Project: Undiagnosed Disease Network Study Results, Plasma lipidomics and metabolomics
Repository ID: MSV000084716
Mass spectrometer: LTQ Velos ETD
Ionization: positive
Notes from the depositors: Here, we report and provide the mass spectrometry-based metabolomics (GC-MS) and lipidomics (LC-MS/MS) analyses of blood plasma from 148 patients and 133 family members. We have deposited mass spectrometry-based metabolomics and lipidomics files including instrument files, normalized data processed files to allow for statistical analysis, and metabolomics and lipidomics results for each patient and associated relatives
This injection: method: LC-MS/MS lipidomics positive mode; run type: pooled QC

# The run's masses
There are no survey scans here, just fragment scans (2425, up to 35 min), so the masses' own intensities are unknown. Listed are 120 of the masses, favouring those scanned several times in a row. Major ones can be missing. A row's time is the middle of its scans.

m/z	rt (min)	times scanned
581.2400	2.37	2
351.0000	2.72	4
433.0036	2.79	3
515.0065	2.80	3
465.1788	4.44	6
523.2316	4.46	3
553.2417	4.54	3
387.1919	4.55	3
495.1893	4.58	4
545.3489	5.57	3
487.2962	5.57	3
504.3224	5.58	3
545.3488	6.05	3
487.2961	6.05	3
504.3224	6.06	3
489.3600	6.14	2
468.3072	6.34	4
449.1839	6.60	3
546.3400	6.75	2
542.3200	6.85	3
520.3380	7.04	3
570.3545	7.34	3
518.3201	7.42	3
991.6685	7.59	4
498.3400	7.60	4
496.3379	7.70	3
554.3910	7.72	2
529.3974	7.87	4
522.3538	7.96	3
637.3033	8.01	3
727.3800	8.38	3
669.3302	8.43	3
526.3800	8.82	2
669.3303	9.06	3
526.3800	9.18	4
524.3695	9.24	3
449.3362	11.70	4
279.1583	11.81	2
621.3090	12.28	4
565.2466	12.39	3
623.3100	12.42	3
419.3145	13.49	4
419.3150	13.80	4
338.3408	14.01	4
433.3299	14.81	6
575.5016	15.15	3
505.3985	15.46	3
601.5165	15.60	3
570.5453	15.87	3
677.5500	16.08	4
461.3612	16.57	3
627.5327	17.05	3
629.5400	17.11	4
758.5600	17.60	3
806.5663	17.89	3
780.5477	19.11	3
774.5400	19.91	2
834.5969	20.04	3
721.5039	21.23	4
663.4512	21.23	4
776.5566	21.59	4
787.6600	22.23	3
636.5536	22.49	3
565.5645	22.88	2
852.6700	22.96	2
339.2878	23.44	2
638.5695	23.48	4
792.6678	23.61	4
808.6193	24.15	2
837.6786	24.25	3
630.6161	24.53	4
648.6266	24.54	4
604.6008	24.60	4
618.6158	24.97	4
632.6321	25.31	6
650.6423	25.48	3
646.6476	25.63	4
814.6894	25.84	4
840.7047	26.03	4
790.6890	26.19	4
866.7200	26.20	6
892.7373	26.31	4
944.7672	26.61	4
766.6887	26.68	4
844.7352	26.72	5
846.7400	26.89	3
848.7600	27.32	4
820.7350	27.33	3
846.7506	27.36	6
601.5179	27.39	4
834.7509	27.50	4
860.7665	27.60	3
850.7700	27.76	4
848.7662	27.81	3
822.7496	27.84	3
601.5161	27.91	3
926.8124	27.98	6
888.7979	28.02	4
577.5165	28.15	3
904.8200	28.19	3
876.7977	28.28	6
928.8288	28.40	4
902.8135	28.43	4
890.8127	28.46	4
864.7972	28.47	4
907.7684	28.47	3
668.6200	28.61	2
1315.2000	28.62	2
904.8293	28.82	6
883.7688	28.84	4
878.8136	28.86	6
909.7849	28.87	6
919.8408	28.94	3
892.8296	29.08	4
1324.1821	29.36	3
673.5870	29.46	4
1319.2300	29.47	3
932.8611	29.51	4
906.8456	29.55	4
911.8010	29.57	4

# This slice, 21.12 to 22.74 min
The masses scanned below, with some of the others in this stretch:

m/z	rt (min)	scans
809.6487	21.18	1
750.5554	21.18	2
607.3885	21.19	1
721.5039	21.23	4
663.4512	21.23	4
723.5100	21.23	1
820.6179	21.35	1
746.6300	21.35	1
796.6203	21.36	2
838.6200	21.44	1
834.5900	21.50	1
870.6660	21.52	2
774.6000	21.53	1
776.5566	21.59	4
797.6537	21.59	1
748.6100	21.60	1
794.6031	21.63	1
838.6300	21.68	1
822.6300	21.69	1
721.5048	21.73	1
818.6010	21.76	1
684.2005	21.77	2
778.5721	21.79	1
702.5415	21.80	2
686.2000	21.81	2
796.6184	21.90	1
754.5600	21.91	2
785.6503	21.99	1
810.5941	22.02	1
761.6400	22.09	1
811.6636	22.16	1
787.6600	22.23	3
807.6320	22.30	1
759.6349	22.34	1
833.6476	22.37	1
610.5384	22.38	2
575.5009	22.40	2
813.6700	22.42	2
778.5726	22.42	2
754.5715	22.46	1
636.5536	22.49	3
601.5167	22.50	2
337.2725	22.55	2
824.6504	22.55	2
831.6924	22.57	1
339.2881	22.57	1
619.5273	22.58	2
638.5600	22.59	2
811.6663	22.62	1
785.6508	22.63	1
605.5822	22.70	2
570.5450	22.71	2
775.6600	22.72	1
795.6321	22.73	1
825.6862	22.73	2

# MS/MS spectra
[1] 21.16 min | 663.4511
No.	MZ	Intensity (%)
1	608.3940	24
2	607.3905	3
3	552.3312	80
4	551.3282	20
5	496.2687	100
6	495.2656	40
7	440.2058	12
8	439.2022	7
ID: [M+H]+ of C42H63O4P, probably Tris(2,4-di-tert-butylphenyl)phosphate, CC(C)(C)c1ccc(OP(=O)(Oc2ccc(C(C)(C)C)cc2C(C)(C)C)Oc2ccc(C(C)(C)C)cc2C(C)(C)C)c(C(C)(C)C)c1.

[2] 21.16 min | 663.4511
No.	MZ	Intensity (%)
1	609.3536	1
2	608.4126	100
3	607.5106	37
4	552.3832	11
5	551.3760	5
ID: [M+H]+ of C42H63O4P, probably Tris(2,4-di-tert-butylphenyl)phosphate, CC(C)(C)c1ccc(OP(=O)(Oc2ccc(C(C)(C)C)cc2C(C)(C)C)Oc2ccc(C(C)(C)C)cc2C(C)(C)C)c(C(C)(C)C)c1. A better scan would help confirm this. Confidence 0.78.
Candidates for C42H63O4P [M+H]+, with the chance of each: Tris(2,4-di-tert-butylphenyl)phosphate, CC(C)(C)c1ccc(OP(=O)(Oc2ccc(C(C)(C)C)cc2C(C)(C)C)Oc2ccc(C(C)(C)C)cc2C(C)(C)C)c(C(C)(C)C)c1: 0.78 | none of these: 0.22

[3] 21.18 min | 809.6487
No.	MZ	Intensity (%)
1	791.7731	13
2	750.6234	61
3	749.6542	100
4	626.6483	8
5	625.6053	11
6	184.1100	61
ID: Ion formula probably C47H90N2O6P+. A better scan would help confirm this. Confidence 0.80.
Peaks: 184.1100 = C6H19NO3P+ | 750.6234 = C46H87O5P+•

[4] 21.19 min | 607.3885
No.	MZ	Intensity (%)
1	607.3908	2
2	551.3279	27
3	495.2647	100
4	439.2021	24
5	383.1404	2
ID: C38H56O4P+; most likely C38H55O4P as [M+H]+. No structure assigned. Confidence 0.88.
Candidates for C38H55O4P [M+H]+, with the chance of each: CC(C)(C)c1ccc(OP(=O)(Oc2ccc(C(C)(C)C)cc2C(C)(C)C)Oc2ccc(C(C)(C)C)cc2C(C)(C)C)cc1 (in silico): 0.16 | (2-tert-butylphenyl) bis(2,4-ditert-butylphenyl) phosphate, CC(C)(C)c1ccc(OP(=O)(Oc2ccccc2C(C)(C)C)Oc2ccc(C(C)(C)C)cc2C(C)(C)C)c(C(C)(C)C)c1: 0.04 | none of these: 0.80
Peaks: 439.2021 = C26H32O4P+ loss of C12H24 | 495.2647 = C30H40O4P+ loss of C8H16 | 551.3279 = C34H48O4P+ loss of C4H8 | 607.3908 = C38H56O4P+ (precursor)

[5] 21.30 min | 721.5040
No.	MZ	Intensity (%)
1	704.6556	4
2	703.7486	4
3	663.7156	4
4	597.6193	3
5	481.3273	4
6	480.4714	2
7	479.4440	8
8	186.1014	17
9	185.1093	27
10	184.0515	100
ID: Ion formula probably C38H73O12+. A better scan would help confirm this. Confidence 0.62.
Peaks: 184.0515 = C12H8O2+• | 479.4440 = C31H59O3+

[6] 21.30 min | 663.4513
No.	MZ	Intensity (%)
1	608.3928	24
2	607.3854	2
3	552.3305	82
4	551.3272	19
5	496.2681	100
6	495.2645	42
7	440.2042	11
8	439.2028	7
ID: [M+H]+ of C42H63O4P, probably Tris(2,4-di-tert-butylphenyl)phosphate, CC(C)(C)c1ccc(OP(=O)(Oc2ccc(C(C)(C)C)cc2C(C)(C)C)Oc2ccc(C(C)(C)C)cc2C(C)(C)C)c(C(C)(C)C)c1. Much of the strong signal is not assigned to this ion.

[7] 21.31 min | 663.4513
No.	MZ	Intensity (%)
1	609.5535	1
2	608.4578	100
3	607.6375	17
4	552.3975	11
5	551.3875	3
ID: Ion formula C42H64O4P+; adduct and structure open. A better scan would help confirm this. Much of the strong signal is not assigned to this ion.

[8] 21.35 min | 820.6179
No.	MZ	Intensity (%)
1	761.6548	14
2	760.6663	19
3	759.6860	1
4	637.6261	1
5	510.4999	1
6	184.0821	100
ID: Ion formula probably C48H87NO7P+. A better scan would help confirm this.

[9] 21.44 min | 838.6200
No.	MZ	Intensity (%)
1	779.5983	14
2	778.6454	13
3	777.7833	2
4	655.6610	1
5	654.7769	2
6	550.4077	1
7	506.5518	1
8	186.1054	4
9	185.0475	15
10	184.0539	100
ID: Ion formula probably C48H87NO8P+. The selected precursor is its M+2 isotope peak.

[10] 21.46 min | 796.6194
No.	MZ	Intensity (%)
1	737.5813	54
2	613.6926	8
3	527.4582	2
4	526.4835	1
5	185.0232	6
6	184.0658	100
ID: Ion formula probably C46H87NO7P+.

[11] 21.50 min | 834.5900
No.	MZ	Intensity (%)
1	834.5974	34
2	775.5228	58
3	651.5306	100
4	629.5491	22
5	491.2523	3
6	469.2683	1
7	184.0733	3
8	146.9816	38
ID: Ion formula probably C46H86NNaO8P+. Confidence 0.59.
Peaks: 146.9816 = C2H5NaO4P+ | 775.5228 = C43H77NaO8P+ loss of C3H9N | 834.5974 = C46H86NNaO8P+ (precursor)

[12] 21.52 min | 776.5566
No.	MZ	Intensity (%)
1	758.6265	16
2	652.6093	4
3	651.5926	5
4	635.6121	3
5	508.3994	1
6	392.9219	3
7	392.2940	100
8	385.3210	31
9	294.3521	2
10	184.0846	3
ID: Ion formula probably C45H79NO7P+. Confidence 0.75.
Peaks: 392.2940 = C27H38NO+

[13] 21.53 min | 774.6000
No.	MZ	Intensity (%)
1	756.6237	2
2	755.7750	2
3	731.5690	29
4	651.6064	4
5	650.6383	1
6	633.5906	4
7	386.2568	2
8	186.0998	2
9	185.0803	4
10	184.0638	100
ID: Ion formula probably C43H85NO8P+. A better scan would help confirm this. Confidence 0.69.
Peaks: 633.5906 = C38H82O4P+ loss of C5H3NO4

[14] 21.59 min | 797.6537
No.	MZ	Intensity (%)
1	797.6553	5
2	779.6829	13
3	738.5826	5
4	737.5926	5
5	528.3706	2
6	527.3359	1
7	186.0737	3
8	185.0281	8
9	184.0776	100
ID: Ion formula probably C46H90N2O6P+. A better scan would help confirm this.

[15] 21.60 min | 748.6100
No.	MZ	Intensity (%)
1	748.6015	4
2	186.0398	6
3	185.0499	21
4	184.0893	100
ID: Ion formula probably C42H85NO7P+. The selected precursor is its M+2 isotope peak.

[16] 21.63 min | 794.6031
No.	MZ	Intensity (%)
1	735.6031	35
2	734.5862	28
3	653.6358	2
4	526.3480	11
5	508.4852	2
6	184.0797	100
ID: Ion formula probably C46H85NO7P+. A better scan would help confirm this.

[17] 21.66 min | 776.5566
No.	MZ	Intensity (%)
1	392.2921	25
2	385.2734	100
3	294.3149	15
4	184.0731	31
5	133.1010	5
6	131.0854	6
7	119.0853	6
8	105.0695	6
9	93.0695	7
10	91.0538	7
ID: Ion formula C45H79NO7P+; adduct and structure open. Confidence 1.00.
Peaks: 91.0538 = C7H7+ | 93.0695 = C7H9+ | 105.0695 = C8H9+ | 119.0853 = C9H11+ | 131.0854 = C10H11+ | 133.1010 = C10H13+ | 184.0731 = C5H15NO4P+ | 294.3149 = C20H40N+ | 385.2734 = C25H37O3+

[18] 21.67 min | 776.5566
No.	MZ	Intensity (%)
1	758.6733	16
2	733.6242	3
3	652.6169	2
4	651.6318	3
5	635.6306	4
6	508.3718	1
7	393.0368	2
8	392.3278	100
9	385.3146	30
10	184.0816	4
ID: Ion formula C45H79NO7P+; adduct and structure open. A better scan would help confirm this. Confidence 0.98.
Peaks: 392.3278 = C21H47NO3P+

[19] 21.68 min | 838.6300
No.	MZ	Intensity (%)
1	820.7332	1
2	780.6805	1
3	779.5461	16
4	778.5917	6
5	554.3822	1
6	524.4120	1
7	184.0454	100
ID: Ion formula probably C48H89NO8P+.

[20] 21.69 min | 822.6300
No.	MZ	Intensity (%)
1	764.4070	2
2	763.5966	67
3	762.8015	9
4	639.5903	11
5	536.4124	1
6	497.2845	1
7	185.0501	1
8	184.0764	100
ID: Ion formula probably C48H89NO7P+. A better scan would help confirm this.

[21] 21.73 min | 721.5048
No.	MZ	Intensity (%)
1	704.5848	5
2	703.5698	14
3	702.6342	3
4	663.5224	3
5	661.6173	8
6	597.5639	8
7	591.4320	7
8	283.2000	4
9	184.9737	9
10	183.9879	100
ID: Ion formula probably C38H73O12+. A better scan would help confirm this. Much of the strong signal is not assigned to this ion.

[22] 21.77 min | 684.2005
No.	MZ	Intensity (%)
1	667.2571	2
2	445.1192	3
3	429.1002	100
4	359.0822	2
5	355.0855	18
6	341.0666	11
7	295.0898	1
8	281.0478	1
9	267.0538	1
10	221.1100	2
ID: Likely siloxane background ion. A better scan would help confirm this. Confidence 0.93.

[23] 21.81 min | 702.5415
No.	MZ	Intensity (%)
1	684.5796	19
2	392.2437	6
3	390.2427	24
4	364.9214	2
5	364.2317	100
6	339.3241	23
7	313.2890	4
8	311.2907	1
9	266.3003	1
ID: Ion formula probably C39H77NO7P+. A better scan would help confirm this.

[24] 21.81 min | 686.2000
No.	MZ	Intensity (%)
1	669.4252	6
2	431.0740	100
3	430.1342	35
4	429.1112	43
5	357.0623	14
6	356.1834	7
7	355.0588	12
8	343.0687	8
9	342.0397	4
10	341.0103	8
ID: Likely siloxane background ion. A better scan would help confirm this. Confidence 0.93.

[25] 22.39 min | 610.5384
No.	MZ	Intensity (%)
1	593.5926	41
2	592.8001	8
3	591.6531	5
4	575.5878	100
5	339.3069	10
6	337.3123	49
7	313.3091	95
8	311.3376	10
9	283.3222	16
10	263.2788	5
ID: Ion formula C37H72NO5+; adduct and structure open. A better scan would help confirm this.

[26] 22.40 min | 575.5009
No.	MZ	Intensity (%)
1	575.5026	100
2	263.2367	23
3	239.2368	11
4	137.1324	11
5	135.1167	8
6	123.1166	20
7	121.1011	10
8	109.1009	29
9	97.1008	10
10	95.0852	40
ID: Ion formula C37H67O4+; adduct and structure open. Confidence 0.99.
Peaks: 95.0852 = C7H11+ | 97.1008 = C7H13+ | 109.1009 = C8H13+ | 121.1011 = C9H13+ | 123.1166 = C9H15+ | 135.1167 = C10H15+ | 137.1324 = C10H17+ | 239.2368 = C16H31O+ | 263.2367 = C18H31O+ | 575.5026 = C37H67O4+ (precursor)

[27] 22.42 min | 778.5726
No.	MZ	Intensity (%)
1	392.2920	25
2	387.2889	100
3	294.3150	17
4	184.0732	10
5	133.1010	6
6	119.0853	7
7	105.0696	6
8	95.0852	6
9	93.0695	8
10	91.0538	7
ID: Ion formula C45H81NO7P+; adduct and structure open. Confidence 1.00.
Peaks: 91.0538 = C7H7+ | 93.0695 = C7H9+ | 95.0852 = C7H11+ | 105.0696 = C8H9+ | 119.0853 = C9H11+ | 133.1010 = C10H13+ | 184.0732 = C5H15NO4P+ | 294.3150 = C20H40N+ | 387.2889 = C25H39O3+

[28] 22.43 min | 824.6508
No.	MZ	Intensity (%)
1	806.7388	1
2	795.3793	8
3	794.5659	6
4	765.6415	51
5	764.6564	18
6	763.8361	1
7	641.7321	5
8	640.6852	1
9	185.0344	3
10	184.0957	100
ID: A weak lead: PC 40:2, C48H92NO8P, [M+H-H2O]+. A better scan would help confirm this. Confidence 0.66.
Peaks: 184.0957 = C9H14NO3+

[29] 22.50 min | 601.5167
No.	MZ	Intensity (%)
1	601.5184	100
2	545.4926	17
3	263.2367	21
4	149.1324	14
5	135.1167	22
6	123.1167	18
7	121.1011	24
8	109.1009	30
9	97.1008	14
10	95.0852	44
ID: Ion formula probably C39H69O4+. Confidence 0.85.
Peaks: 95.0852 = C7H11+ | 97.1008 = C7H13+ | 109.1009 = C8H13+ | 121.1011 = C9H13+ | 123.1167 = C9H15+ | 135.1167 = C10H15+ | 149.1324 = C11H17+ | 263.2367 = C18H31O+ | 545.4926 = C36H65O3+ loss of C3H4O | 601.5184 = C39H69O4+ (precursor)

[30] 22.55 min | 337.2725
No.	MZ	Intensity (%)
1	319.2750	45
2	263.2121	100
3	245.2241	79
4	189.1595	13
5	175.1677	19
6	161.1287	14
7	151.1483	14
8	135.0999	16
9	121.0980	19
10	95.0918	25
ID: Ion formula probably C21H37O3+.

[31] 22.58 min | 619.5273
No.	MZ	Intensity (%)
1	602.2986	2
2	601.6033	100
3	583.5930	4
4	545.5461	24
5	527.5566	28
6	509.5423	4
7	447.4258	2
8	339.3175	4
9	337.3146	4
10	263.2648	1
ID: Likely inorganic or metal-containing ion. Confidence 0.80.

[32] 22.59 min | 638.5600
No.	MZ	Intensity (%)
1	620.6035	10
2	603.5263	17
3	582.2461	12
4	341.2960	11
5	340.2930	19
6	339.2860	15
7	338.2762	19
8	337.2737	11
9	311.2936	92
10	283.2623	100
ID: Ion formula probably C39H74NO5+.

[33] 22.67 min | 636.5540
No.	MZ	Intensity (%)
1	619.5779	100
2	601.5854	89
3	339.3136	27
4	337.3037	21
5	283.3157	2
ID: Likely inorganic or metal-containing ion. Confidence 0.80.

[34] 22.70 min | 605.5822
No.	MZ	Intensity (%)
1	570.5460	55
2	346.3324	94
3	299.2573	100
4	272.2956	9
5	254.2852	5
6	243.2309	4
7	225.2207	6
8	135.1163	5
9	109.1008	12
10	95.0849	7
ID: Precursor loses H2O + NH3 to 570.5460. Fragments with one fitting formula: 135.1163 C10H15+, 109.1008 C8H13+, 95.0849 C7H11+.

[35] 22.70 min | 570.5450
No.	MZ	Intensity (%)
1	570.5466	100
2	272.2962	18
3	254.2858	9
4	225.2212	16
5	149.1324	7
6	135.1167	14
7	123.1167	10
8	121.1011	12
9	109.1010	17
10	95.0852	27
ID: Ion formula probably C35H72NO4+. A better scan would help confirm this. Confidence 0.76.
Peaks: 95.0852 = C7H11+ | 109.1010 = C8H13+ | 121.1011 = C9H13+ | 123.1167 = C9H15+ | 135.1167 = C10H15+ | 149.1324 = C11H17+ | 225.2212 = C15H29O+ | 570.5466 = C35H72NO4+ (precursor)

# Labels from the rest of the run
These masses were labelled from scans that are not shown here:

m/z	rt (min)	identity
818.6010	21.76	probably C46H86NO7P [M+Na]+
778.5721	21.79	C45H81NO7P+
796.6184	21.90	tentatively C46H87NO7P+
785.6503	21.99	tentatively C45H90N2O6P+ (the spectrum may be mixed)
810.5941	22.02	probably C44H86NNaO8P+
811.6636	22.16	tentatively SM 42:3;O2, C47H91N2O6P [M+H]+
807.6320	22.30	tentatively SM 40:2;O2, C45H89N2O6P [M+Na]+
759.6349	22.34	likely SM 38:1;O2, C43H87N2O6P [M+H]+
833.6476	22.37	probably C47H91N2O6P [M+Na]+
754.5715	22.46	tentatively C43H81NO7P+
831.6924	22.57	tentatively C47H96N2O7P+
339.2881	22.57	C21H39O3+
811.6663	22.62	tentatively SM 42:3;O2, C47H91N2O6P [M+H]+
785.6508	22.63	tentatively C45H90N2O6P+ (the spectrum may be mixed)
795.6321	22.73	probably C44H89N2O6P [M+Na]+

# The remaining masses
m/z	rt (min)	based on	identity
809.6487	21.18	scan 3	tentatively C47H90N2O6P+
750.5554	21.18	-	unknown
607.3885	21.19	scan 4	probably C38H55O4P [M+H]+
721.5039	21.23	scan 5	tentatively C38H73O12+
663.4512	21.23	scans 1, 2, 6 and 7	likely Tris(2,4-di-tert-butylphenyl)phosphate, C42H63O4P [M+H]+, usually a lab contaminant
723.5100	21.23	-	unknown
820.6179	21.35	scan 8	tentatively C48H87NO7P+
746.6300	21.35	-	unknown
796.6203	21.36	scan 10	tentatively C46H87NO7P+
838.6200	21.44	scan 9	perhaps an isotope peak of C48H87NO8P+
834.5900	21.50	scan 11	tentatively C46H86NNaO8P+
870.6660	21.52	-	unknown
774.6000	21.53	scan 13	tentatively C43H85NO8P+
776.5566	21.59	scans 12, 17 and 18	tentatively C45H79NO7P+
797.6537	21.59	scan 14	tentatively C46H90N2O6P+
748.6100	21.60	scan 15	perhaps an isotope peak of C42H85NO7P+
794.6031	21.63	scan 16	tentatively C46H85NO7P+
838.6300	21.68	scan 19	tentatively C48H89NO8P+
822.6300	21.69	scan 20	tentatively C48H89NO7P+
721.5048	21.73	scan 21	tentatively C38H73O12+ (the spectrum may be mixed)
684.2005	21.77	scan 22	probably a siloxane background ion
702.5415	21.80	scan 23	tentatively C39H77NO7P+
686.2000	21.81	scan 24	probably a siloxane background ion
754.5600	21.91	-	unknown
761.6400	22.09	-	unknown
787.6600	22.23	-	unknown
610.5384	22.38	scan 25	probably C37H72NO5+
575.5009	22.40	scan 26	C37H67O4+
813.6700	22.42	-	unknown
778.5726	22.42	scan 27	C45H81NO7P+
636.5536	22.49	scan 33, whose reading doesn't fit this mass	unknown
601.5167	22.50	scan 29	tentatively C39H69O4+
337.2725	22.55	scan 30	tentatively C21H37O3+
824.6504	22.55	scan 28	tentatively PC 40:2, C48H92NO8P [M+H-H2O]+
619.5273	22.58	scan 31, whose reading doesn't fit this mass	unknown
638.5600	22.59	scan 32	perhaps an isotope peak of C39H74NO5+
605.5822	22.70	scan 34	unknown
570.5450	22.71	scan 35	tentatively C35H72NO4+
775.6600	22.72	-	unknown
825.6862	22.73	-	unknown